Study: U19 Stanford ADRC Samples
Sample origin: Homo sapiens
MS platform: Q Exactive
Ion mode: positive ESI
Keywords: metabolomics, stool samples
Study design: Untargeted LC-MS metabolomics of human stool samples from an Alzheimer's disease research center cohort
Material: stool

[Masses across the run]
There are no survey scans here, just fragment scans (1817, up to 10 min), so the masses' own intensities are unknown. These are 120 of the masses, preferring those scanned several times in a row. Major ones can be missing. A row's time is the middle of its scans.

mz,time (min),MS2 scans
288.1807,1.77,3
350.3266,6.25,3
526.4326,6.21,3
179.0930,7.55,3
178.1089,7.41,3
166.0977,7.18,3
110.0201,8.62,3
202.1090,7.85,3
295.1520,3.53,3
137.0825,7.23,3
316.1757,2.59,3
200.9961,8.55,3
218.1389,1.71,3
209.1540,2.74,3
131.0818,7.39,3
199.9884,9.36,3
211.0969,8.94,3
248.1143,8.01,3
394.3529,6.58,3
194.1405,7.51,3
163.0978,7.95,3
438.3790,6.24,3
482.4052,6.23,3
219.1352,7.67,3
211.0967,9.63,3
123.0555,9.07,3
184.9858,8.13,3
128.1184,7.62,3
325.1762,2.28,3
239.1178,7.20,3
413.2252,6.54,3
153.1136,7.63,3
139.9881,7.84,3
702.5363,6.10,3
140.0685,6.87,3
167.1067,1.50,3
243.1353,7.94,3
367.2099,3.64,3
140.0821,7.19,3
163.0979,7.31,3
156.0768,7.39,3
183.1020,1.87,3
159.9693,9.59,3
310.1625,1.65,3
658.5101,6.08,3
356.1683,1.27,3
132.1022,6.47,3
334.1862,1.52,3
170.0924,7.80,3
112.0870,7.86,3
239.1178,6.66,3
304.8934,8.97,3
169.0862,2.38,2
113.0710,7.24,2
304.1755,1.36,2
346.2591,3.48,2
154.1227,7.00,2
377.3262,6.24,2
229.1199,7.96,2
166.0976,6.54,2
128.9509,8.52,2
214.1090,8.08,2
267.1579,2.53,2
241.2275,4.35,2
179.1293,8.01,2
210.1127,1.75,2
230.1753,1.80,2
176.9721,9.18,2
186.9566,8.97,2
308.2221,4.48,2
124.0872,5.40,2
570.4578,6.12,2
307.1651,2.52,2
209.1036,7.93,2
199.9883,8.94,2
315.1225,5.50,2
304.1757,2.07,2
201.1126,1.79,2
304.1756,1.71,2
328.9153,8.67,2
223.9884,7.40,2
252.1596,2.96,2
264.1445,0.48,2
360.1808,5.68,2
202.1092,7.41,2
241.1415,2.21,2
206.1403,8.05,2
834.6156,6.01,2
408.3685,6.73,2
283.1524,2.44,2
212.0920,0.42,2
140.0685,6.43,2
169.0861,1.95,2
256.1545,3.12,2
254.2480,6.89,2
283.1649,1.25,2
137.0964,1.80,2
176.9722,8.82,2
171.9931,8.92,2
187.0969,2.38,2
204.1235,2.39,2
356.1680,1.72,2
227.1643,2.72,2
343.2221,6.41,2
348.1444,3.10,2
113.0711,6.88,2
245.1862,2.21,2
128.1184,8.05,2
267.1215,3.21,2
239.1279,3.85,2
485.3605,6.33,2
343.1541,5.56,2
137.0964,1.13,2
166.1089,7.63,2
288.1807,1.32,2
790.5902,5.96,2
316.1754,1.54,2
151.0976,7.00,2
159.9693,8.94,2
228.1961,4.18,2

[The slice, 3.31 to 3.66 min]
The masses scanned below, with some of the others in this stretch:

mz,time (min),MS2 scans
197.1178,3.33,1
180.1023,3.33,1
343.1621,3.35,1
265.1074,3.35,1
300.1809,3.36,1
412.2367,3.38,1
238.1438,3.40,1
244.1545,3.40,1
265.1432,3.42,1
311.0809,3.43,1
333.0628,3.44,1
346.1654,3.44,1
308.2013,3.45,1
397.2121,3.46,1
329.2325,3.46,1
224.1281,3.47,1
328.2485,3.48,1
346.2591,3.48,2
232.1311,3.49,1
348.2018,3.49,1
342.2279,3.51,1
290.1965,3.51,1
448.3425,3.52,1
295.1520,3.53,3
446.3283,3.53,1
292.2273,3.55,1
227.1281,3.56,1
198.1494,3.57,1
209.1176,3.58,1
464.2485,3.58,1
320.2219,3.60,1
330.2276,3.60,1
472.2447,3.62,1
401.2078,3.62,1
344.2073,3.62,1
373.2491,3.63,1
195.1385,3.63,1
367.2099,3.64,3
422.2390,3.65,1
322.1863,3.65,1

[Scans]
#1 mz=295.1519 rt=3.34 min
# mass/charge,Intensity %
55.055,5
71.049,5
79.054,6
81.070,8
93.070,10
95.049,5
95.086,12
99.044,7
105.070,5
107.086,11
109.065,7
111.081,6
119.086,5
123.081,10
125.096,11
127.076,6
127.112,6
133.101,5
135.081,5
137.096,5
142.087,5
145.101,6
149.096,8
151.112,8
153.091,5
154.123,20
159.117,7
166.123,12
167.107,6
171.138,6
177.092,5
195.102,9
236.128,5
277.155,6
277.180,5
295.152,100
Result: Ion formula C14H24NaO5+; adduct and structure open. This ion alone may not settle the call. Confidence 0.98.
Assigned peaks:
- 55.055: C4H7+
- 71.049: C4H7O+
- 79.054: C6H7+
- 81.070: C6H9+
- 93.070: C7H9+
- 95.049: C6H7O+
- 95.086: C7H11+
- 99.044: C5H7O2+ loss of C9H17NaO3
- 105.070: C8H9+
- 107.086: C8H11+ loss of C6H13NaO5
- 109.065: C7H9O+ loss of C7H15NaO4
- 111.081: C7H11O+ loss of C7H13NaO4
- 119.086: C9H11+
- 123.081: C8H11O+ loss of C6H13NaO4
- 125.096: C8H13O+ loss of C6H11NaO4
- 127.076: C7H11O2+ loss of C7H13NaO3
- 127.112: C8H15O+ loss of C6H9NaO4
- 133.101: C10H13+
- 135.081: C9H11O+
- 137.096: C9H13O+ loss of C5H11NaO4
- 145.101: C11H13+
- 149.096: C10H13O+
- 151.112: C10H15O+ loss of C4H9NaO4
- 153.091: C9H13O2+ loss of C5H11NaO3
- 159.117: C12H15+
- 167.107: C10H15O2+ loss of C4H9NaO3
- 171.138: C10H19O2+ loss of C4H5NaO3
- 177.092: C11H13O2+
- 195.102: C11H15O3+
- 295.152: C14H24NaO5+ (precursor)

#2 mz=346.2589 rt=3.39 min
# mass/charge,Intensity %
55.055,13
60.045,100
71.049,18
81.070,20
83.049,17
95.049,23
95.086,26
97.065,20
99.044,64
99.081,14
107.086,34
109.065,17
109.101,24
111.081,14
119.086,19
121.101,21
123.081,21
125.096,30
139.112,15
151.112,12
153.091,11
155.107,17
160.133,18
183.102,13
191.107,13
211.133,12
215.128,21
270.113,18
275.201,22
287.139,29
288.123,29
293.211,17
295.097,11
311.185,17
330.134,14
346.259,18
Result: Best ion formula, uncertain: C18H36NO5+. Confidence 0.63.
Assigned peaks:
- 55.055: C4H7+
- 60.045: C2H6NO+
- 71.049: C4H7O+
- 81.070: C6H9+
- 83.049: C5H7O+
- 95.049: C6H7O+
- 95.086: C7H11+
- 97.065: C6H9O+
- 99.044: C5H7O2+
- 99.081: C6H11O+
- 107.086: C8H11+
- 109.065: C7H9O+
- 109.101: C8H13+
- 111.081: C7H11O+
- 119.086: C9H11+
- 121.101: C9H13+
- 123.081: C8H11O+
- 125.096: C8H13O+
- 139.112: C9H15O+
- 151.112: C10H15O+
- 153.091: C9H13O2+
- 155.107: C9H15O2+ loss of C9H21NO3
- 160.133: C8H18NO2+ loss of C10H18O3
- 183.102: C10H15O3+
- 215.128: C11H19O4+ loss of C7H17NO
- 275.201: C18H27O2+
- 293.211: C18H29O3+ loss of 2 H2O + NH3
- 346.259: C18H36NO5+ (precursor)

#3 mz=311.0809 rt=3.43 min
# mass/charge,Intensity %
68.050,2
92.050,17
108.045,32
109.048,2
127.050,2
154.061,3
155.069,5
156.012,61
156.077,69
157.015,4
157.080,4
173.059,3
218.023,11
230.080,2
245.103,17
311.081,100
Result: [M+H]+ of Sulfadimethoxine (C12H14N4O4S); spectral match. COc1cc(NS(=O)(=O)c2ccc(N)cc2)nc(OC)n1 Alternative with the same formula: Sulfadoxine (COc1ncnc(NS(=O)(=O)c2ccc(N)cc2)c1OC).
Assigned peaks:
- 92.050: C6H6N+
- 108.045: C6H6NO+
- 127.050: C5H7N2O2+ loss of C7H8N2O2S
- 154.061: C6H8N3O2+ loss of C6H7NO2S
- 156.012: C6H6NO2S+ loss of C6H9N3O2
- 156.077: C6H10N3O2+ loss of C6H5NO2S
- 218.023: C6H8N3O4S+ loss of C6H7N
- 245.103: C12H13N4O2+ loss of H2O2S
- 311.081: C12H15N4O4S+ (precursor)

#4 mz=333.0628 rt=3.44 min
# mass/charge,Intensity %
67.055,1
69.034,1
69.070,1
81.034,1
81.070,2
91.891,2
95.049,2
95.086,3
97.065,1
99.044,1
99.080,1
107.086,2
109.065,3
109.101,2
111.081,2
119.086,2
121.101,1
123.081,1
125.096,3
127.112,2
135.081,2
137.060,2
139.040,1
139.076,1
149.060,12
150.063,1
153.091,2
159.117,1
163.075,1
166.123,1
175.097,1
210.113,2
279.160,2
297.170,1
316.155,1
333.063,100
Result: Comes out with scan 3, and the two masses fit one molecule, C12H14N4O4S, as [M+H]+ there and [M+Na]+ here. [M+Na]+ of C12H14N4O4S; best candidate, uncertain: Sulfadimethoxine, COc1cc(NS(=O)(=O)c2ccc(N)cc2)nc(OC)n1. This ion alone may not settle the call. Confidence 0.70.
Assigned peaks:
- 67.055: C5H7+
- 69.034: C4H5O+
- 69.070: C5H9+
- 81.034: C5H5O+
- 81.070: C6H9+
- 95.049: C6H7O+
- 95.086: C7H11+
- 97.065: C6H9O+
- 99.044: C5H7O2+
- 99.080: C6H11O+
- 107.086: C8H11+
- 109.065: C7H9O+
- 109.101: C8H13+
- 111.081: C7H11O+
- 119.086: C9H11+
- 121.101: C9H13+
- 123.081: C8H11O+
- 125.096: C8H13O+
- 135.081: C9H11O+ loss of C3H3N4NaO3S
- 137.060: C8H9O2+ loss of C4H5N4NaO2S
- 139.040: C7H7O3+ loss of C5H7N4NaOS
- 139.076: C8H11O2+ loss of C4H3N4NaO2S
- 149.060: C9H9O2+ loss of C3H5N4NaO2S
- 153.091: C9H13O2+ loss of C3HN4NaO2S
- 163.075: C10H11O2+ loss of C2H3N4NaO2S
- 333.063: C12H14N4NaO4S+ (precursor)

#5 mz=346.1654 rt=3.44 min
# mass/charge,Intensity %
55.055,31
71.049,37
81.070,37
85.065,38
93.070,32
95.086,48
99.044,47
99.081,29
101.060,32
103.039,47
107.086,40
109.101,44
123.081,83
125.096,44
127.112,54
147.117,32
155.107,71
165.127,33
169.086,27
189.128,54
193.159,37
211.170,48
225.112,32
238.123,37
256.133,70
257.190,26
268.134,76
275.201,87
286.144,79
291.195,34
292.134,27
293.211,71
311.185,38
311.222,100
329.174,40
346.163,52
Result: Losses from the precursor: 3 H2O to 292.134, C2H4O2 to 286.144. By mass alone: 165.127 C11H17O+, 155.107 C9H15O2+, 147.117 C11H15+, 127.112 C8H15O+, 125.096 C8H13O+, 123.081 C8H11O+, 109.101 C8H13+, 107.086 C8H11+, 103.039 C4H7O3+, 101.060 C5H9O2+, 99.081 C6H11O+, 99.044 C5H7O2+, 95.086 C7H11+, 93.070 C7H9+, 85.065 C5H9O+, 81.070 C6H9+, 71.049 C4H7O+, 55.055 C4H7+. Formula: undetermined. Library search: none.

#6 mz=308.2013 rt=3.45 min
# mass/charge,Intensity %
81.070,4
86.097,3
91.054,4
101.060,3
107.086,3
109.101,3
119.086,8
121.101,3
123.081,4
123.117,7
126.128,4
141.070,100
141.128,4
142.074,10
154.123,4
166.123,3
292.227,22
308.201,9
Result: Best ion formula, uncertain: C21H26NO+. Confidence 0.82. Class: Naphthalenes.
Assigned peaks:
- 81.070: C6H9+
- 91.054: C7H7+
- 119.086: C9H11+ loss of C12H15NO
- 123.117: C9H15+ loss of C12H11NO
- 141.070: C11H9+ loss of C10H17NO
- 141.128: C9H17O+ loss of C12H9N
- 154.123: C9H16NO+ loss of C12H10
- 308.201: C21H26NO+ (precursor)

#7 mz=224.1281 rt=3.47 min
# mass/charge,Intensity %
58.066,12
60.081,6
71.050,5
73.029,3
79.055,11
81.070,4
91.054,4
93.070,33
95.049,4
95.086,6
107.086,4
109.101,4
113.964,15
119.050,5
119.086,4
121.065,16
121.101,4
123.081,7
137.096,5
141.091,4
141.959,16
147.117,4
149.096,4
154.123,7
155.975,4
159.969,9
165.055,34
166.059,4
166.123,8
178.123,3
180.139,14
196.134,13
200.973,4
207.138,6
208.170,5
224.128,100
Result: Ion formula C12H18NO3+; adduct and structure open. Confidence 0.98.
Assigned peaks:
- 58.066: C3H8N+ loss of C9H10O3
- 60.081: C3H10N+ loss of C9H8O3
- 71.050: C4H7O+ loss of C8H11NO2
- 73.029: C3H5O2+ loss of C9H13NO
- 79.055: C6H7+ loss of C6H11NO3
- 81.070: C6H9+ loss of C6H9NO3
- 91.054: C7H7+ loss of C5H11NO3
- 93.070: C7H9+ loss of C5H9NO3
- 95.049: C6H7O+ loss of C6H11NO2
- 95.086: C7H11+ loss of C5H7NO3
- 107.086: C8H11+ loss of C4H7NO3
- 109.101: C8H13+ loss of C4H5NO3
- 119.050: C8H7O+ loss of C4H11NO2
- 119.086: C9H11+ loss of C3H7NO3
- 121.065: C8H9O+ loss of C4H9NO2
- 121.101: C9H13+ loss of C3H5NO3
- 123.081: C8H11O+ loss of C4H7NO2
- 137.096: C9H13O+ loss of C3H5NO2
- 141.091: C8H13O2+ loss of C4H5NO
- 147.117: C11H15+ loss of CH3NO3
- 149.096: C10H13O+ loss of C2H5NO2
- 154.123: C9H16NO+ loss of C3H2O2
- 165.055: C9H9O3+ loss of C3H9N
- 166.123: C10H16NO+ loss of C2H2O2
- 178.123: C11H16NO+ loss of CH2O2
- 180.139: C11H18NO+ loss of CO2
- 196.134: C11H18NO2+ loss of CO
- 224.128: C12H18NO3+ (precursor)

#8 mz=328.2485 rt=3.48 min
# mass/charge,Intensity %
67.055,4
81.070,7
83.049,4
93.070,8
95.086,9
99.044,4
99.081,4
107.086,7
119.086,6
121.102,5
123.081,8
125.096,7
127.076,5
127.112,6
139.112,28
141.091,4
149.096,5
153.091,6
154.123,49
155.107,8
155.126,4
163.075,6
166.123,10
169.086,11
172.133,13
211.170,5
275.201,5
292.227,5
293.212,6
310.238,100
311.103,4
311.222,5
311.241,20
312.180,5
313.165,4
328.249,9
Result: Ion C18H34NO4+, likely [M+H]+ of C18H33NO4; structure open. Confidence 0.79.
Assigned peaks:
- 67.055: C5H7+
- 81.070: C6H9+
- 83.049: C5H7O+
- 93.070: C7H9+
- 95.086: C7H11+
- 99.044: C5H7O2+
- 107.086: C8H11+
- 119.086: C9H11+
- 121.102: C9H13+
- 123.081: C8H11O+
- 125.096: C8H13O+
- 127.076: C7H11O2+
- 127.112: C8H15O+
- 139.112: C9H15O+ loss of C9H19NO3
- 141.091: C8H13O2+ loss of C10H21NO2
- 149.096: C10H13O+
- 153.091: C9H13O2+ loss of C9H21NO2
- 154.123: C9H16NO+ loss of C9H18O3
- 155.107: C9H15O2+ loss of C9H19NO2
- 163.075: C10H11O2+
- 166.123: C10H16NO+ loss of C8H18O3
- 169.086: C9H13O3+ loss of C9H21NO
- 172.133: C9H18NO2+ loss of C9H16O2
- 211.170: C13H23O2+ loss of C5H11NO2
- 275.201: C18H27O2+ loss of 2 H2O + NH3
- 292.227: C18H30NO2+ loss of 2 H2O
- 293.212: C18H29O3+ loss of H2O + NH3
- 310.238: C18H32NO3+ loss of H2O
- 311.222: C18H31O4+ loss of NH3
- 328.249: C18H34NO4+ (precursor)

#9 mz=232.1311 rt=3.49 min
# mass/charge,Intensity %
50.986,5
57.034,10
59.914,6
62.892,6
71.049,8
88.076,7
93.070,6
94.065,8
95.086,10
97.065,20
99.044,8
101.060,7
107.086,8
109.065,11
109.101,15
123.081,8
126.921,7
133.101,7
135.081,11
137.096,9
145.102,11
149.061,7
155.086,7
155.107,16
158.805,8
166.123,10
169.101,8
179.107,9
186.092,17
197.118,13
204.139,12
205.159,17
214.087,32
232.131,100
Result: Best ion formula, uncertain: C12H19NNaO2+. This ion alone may not settle the call. Confidence 0.81.
Assigned peaks:
- 57.034: C3H5O+ loss of C9H14NNaO
- 71.049: C4H7O+ loss of C8H12NNaO
- 88.076: C4H10NO+ loss of C8H9NaO
- 93.070: C7H9+ loss of C5H10NNaO2
- 94.065: C6H8N+ loss of C6H11NaO2
- 95.086: C7H11+ loss of C5H8NNaO2
- 97.065: C6H9O+ loss of C6H10NNaO
- 99.044: C5H7O2+ loss of C7H12NNa
- 101.060: C5H9O2+ loss of C7H10NNa
- 107.086: C8H11+ loss of C4H8NNaO2
- 109.065: C7H9O+ loss of C5H10NNaO
- 109.101: C8H13+ loss of C4H6NNaO2
- 123.081: C8H11O+ loss of C4H8NNaO
- 133.101: C10H13+ loss of C2H6NNaO2
- 135.081: C9H11O+ loss of C3H8NNaO
- 137.096: C9H13O+ loss of C3H6NNaO
- 145.102: C11H13+
- 155.086: C12H11+
- 155.107: C9H15O2+ loss of C3H4NNa
- 166.123: C10H16NO+ loss of C2H3NaO
- 179.107: C11H15O2+ loss of CH4NNa
- 232.131: C12H19NNaO2+ (precursor)

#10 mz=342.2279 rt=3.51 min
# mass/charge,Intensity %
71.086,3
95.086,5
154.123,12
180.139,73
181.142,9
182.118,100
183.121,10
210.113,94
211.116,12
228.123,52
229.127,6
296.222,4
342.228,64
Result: Ion C18H32NO5+, likely [M+H]+ of C18H31NO5; structure open. Confidence 0.86.
Assigned peaks:
- 95.086: C7H11+
- 154.123: C9H16NO+ loss of C9H16O4
- 180.139: C11H18NO+ loss of C7H14O4
- 182.118: C10H16NO2+ loss of C8H16O3
- 210.113: C11H16NO3+ loss of C7H16O2
- 228.123: C11H18NO4+ loss of C7H14O
- 342.228: C18H32NO5+ (precursor)

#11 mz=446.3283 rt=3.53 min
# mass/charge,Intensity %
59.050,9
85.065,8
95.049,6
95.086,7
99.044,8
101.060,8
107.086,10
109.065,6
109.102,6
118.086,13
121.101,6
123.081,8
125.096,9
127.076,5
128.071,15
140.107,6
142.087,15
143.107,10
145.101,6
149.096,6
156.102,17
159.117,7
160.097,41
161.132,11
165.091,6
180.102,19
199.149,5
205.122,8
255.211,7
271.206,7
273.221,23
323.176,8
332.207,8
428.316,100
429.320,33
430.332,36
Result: Ion formula C27H44NO4+; adduct and structure open. Confidence 0.91.
Assigned peaks:
- 59.050: C3H7O+
- 85.065: C5H9O+
- 95.049: C6H7O+
- 95.086: C7H11+
- 99.044: C5H7O2+
- 101.060: C5H9O2+
- 107.086: C8H11+
- 109.065: C7H9O+
- 109.102: C8H13+
- 118.086: C5H12NO2+
- 121.101: C9H13+
- 123.081: C8H11O+
- 125.096: C8H13O+
- 127.076: C7H11O2+
- 128.071: C6H10NO2+
- 140.107: C8H14NO+
- 142.087: C7H12NO2+
- 143.107: C8H15O2+
- 145.101: C11H13+
- 149.096: C10H13O+
- 156.102: C8H14NO2+
- 159.117: C12H15+
- 160.097: C7H14NO3+
- 161.132: C12H17+
- 165.091: C10H13O2+
- 180.102: C10H14NO2+
- 199.149: C15H19+
- 205.122: C13H17O2+
- 255.211: C19H27+ loss of C8H17NO4
- 271.206: C19H27O+ loss of C8H17NO3
- 273.221: C19H29O+ loss of C8H15NO3
- 428.316: C27H42NO3+ loss of H2O

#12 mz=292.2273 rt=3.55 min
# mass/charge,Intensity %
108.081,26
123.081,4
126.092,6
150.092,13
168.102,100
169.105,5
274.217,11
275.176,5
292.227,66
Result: Ion formula C18H30NO2+; adduct and structure open. Confidence 0.99.
Assigned peaks:
- 108.081: C7H10N+ loss of C11H20O2
- 126.092: C7H12NO+ loss of C11H18O
- 150.092: C9H12NO+ loss of C9H18O
- 168.102: C9H14NO2+ loss of C9H16
- 274.217: C18H28NO+ loss of H2O
- 292.227: C18H30NO2+ (precursor)

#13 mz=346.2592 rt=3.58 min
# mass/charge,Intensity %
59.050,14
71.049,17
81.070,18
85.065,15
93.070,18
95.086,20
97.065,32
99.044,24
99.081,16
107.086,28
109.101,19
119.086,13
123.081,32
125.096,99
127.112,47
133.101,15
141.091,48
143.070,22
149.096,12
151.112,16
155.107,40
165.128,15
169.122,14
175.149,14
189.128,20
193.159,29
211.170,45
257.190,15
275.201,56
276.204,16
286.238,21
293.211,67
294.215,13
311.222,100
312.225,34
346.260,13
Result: Ion formula C18H36NO5+; adduct and structure open. Confidence 0.96.
Assigned peaks:
- 59.050: C3H7O+
- 71.049: C4H7O+
- 81.070: C6H9+
- 85.065: C5H9O+
- 93.070: C7H9+
- 95.086: C7H11+
- 97.065: C6H9O+
- 99.044: C5H7O2+
- 99.081: C6H11O+
- 107.086: C8H11+
- 109.101: C8H13+
- 119.086: C9H11+
- 123.081: C8H11O+
- 125.096: C8H13O+
- 127.112: C8H15O+
- 133.101: C10H13+
- 141.091: C8H13O2+
- 143.070: C7H11O3+
- 149.096: C10H13O+
- 151.112: C10H15O+
- 155.107: C9H15O2+ loss of C9H21NO3
- 165.128: C11H17O+
- 169.122: C10H17O2+ loss of C8H19NO3
- 175.149: C13H19+
- 189.128: C13H17O+
- 211.170: C13H23O2+ loss of C5H13NO3
- 257.190: C18H25O+
- 275.201: C18H27O2+
- 286.238: C16H32NO3+ loss of C2H4O2
- 293.211: C18H29O3+ loss of 2 H2O + NH3
- 311.222: C18H31O4+ loss of H2O + NH3
- 346.260: C18H36NO5+ (precursor)

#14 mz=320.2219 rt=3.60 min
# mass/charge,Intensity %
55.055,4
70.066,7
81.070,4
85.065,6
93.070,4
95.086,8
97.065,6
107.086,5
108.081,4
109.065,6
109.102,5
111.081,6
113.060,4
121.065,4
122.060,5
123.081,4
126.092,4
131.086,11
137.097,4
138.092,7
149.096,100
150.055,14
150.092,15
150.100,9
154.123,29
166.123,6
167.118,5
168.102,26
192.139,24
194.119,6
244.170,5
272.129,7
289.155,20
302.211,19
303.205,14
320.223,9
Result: Ion formula C19H30NO3+; adduct and structure open. Confidence 0.99.
Assigned peaks:
- 55.055: C4H7+
- 70.066: C4H8N+
- 85.065: C5H9O+
- 95.086: C7H11+
- 97.065: C6H9O+
- 107.086: C8H11+
- 108.081: C7H10N+
- 109.065: C7H9O+
- 109.102: C8H13+
- 111.081: C7H11O+
- 122.060: C7H8NO+ loss of C12H22O2
- 123.081: C8H11O+ loss of C11H19NO2
- 126.092: C7H12NO+ loss of C12H18O2
- 131.086: C10H11+ loss of C9H19NO3
- 137.097: C9H13O+ loss of C10H17NO2
- 138.092: C8H12NO+ loss of C11H18O2
- 149.096: C10H13O+ loss of C9H17NO2
- 150.055: C8H8NO2+ loss of C11H22O
- 150.092: C9H12NO+ loss of C10H18O2
- 154.123: C9H16NO+ loss of C10H14O2
- 166.123: C10H16NO+ loss of C9H14O2
- 168.102: C9H14NO2+ loss of C10H16O
- 192.139: C12H18NO+ loss of C7H12O2
- 194.119: C11H16NO2+ loss of C8H14O
- 244.170: C16H22NO+ loss of C3H8O2
- 302.211: C19H28NO2+ loss of H2O
- 320.223: C19H30NO3+ (precursor)

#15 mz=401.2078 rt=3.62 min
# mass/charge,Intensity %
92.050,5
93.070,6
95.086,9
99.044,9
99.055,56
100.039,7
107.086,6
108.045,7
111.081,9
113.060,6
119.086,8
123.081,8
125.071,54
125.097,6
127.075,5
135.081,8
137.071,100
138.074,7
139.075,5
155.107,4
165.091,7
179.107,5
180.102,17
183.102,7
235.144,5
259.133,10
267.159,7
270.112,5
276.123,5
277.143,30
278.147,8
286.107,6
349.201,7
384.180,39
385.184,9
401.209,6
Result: Ion formula C22H29N2O5+; adduct and structure open. Confidence 0.94.
Assigned peaks:
- 92.050: C6H6N+
- 93.070: C7H9+
- 95.086: C7H11+
- 99.044: C5H7O2+
- 99.055: C4H7N2O+
- 100.039: C4H6NO2+
- 107.086: C8H11+
- 108.045: C6H6NO+
- 111.081: C7H11O+
- 113.060: C6H9O2+
- 119.086: C9H11+
- 123.081: C8H11O+
- 125.071: C6H9N2O+
- 125.097: C8H13O+
- 135.081: C9H11O+
- 137.071: C7H9N2O+
- 155.107: C9H15O2+
- 165.091: C10H13O2+
- 179.107: C11H15O2+
- 180.102: C10H14NO2+
- 183.102: C10H15O3+
- 235.144: C13H19N2O2+ loss of C9H10O3
- 259.133: C16H19O3+ loss of C6H10N2O2
- 267.159: C15H23O4+ loss of C7H6N2O
- 270.112: C16H16NO3+ loss of C6H13NO2
- 276.123: C15H18NO4+ loss of C7H11NO
- 277.143: C16H21O4+ loss of C6H8N2O
- 286.107: C16H16NO4+ loss of C6H13NO
- 384.180: C22H26NO5+ loss of NH3
- 401.209: C22H29N2O5+ (precursor)

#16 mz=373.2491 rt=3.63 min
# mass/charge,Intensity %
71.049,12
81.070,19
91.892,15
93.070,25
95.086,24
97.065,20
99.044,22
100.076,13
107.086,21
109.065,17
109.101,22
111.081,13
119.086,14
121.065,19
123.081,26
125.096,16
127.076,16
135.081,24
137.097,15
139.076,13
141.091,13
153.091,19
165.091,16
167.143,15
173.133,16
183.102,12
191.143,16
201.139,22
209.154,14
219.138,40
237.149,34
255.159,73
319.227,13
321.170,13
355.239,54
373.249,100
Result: Losses from the precursor: H2O to 355.239. By mass alone: 173.133 C13H17+, 167.143 C11H19O+, 141.091 C8H13O2+, 137.097 C9H13O+, 135.081 C9H11O+, 127.076 C7H11O2+, 125.096 C8H13O+, 123.081 C8H11O+, 121.065 C8H9O+, 119.086 C9H11+, 111.081 C7H11O+, 109.101 C8H13+, 109.065 C7H9O+, 107.086 C8H11+, 100.076 C5H10NO+, 99.044 C5H7O2+, 97.065 C6H9O+, 95.086 C7H11+, 93.070 C7H9+, 81.070 C6H9+, 71.049 C4H7O+. Formula: undetermined. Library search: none.

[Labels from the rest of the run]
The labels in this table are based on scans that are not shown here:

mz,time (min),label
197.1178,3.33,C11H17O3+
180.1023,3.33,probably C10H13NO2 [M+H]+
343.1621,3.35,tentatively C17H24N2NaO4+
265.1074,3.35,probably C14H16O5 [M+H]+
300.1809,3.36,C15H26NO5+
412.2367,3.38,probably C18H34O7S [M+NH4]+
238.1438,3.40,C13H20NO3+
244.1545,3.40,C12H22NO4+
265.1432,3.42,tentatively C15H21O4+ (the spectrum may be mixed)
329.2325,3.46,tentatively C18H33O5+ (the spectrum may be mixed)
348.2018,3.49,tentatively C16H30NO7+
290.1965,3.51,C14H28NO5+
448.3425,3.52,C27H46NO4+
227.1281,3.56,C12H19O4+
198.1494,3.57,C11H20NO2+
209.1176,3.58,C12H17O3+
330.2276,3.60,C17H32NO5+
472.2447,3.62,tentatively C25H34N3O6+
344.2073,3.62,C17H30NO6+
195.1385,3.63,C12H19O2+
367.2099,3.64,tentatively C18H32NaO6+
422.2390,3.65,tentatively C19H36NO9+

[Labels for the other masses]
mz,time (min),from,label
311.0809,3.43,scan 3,"putatively Sulfadimethoxine or an isomer, C12H14N4O4S [M+H]+, often an added standard"
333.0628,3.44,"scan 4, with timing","probably [M+Na]+ of the molecule that gives 311.0809 (putatively Sulfadimethoxine or an isomer), often an added standard"
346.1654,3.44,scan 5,no label
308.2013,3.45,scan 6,tentatively C21H26NO+
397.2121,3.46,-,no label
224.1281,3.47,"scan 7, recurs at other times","C12H18NO3+ (perhaps background, or a peak's tail)"
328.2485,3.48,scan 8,probably C18H33NO4 [M+H]+
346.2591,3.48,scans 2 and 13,tentatively C18H36NO5+
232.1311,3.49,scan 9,tentatively C12H19NNaO2+
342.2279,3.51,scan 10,probably C18H31NO5 [M+H]+
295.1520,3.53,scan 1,probably C14H24NaO5+
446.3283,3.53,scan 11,C27H44NO4+
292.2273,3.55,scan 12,C18H30NO2+
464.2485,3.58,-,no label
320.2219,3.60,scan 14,C19H30NO3+
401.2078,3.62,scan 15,C22H29N2O5+
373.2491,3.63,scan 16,no label
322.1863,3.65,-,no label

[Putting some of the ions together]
- At 3.43 min, 2 masses probably come from one molecule, putatively Sulfadimethoxine or an isomer (C12H14N4O4S), often an added standard: 311.0809 [M+H]+ and 333.0628 [M+Na]+.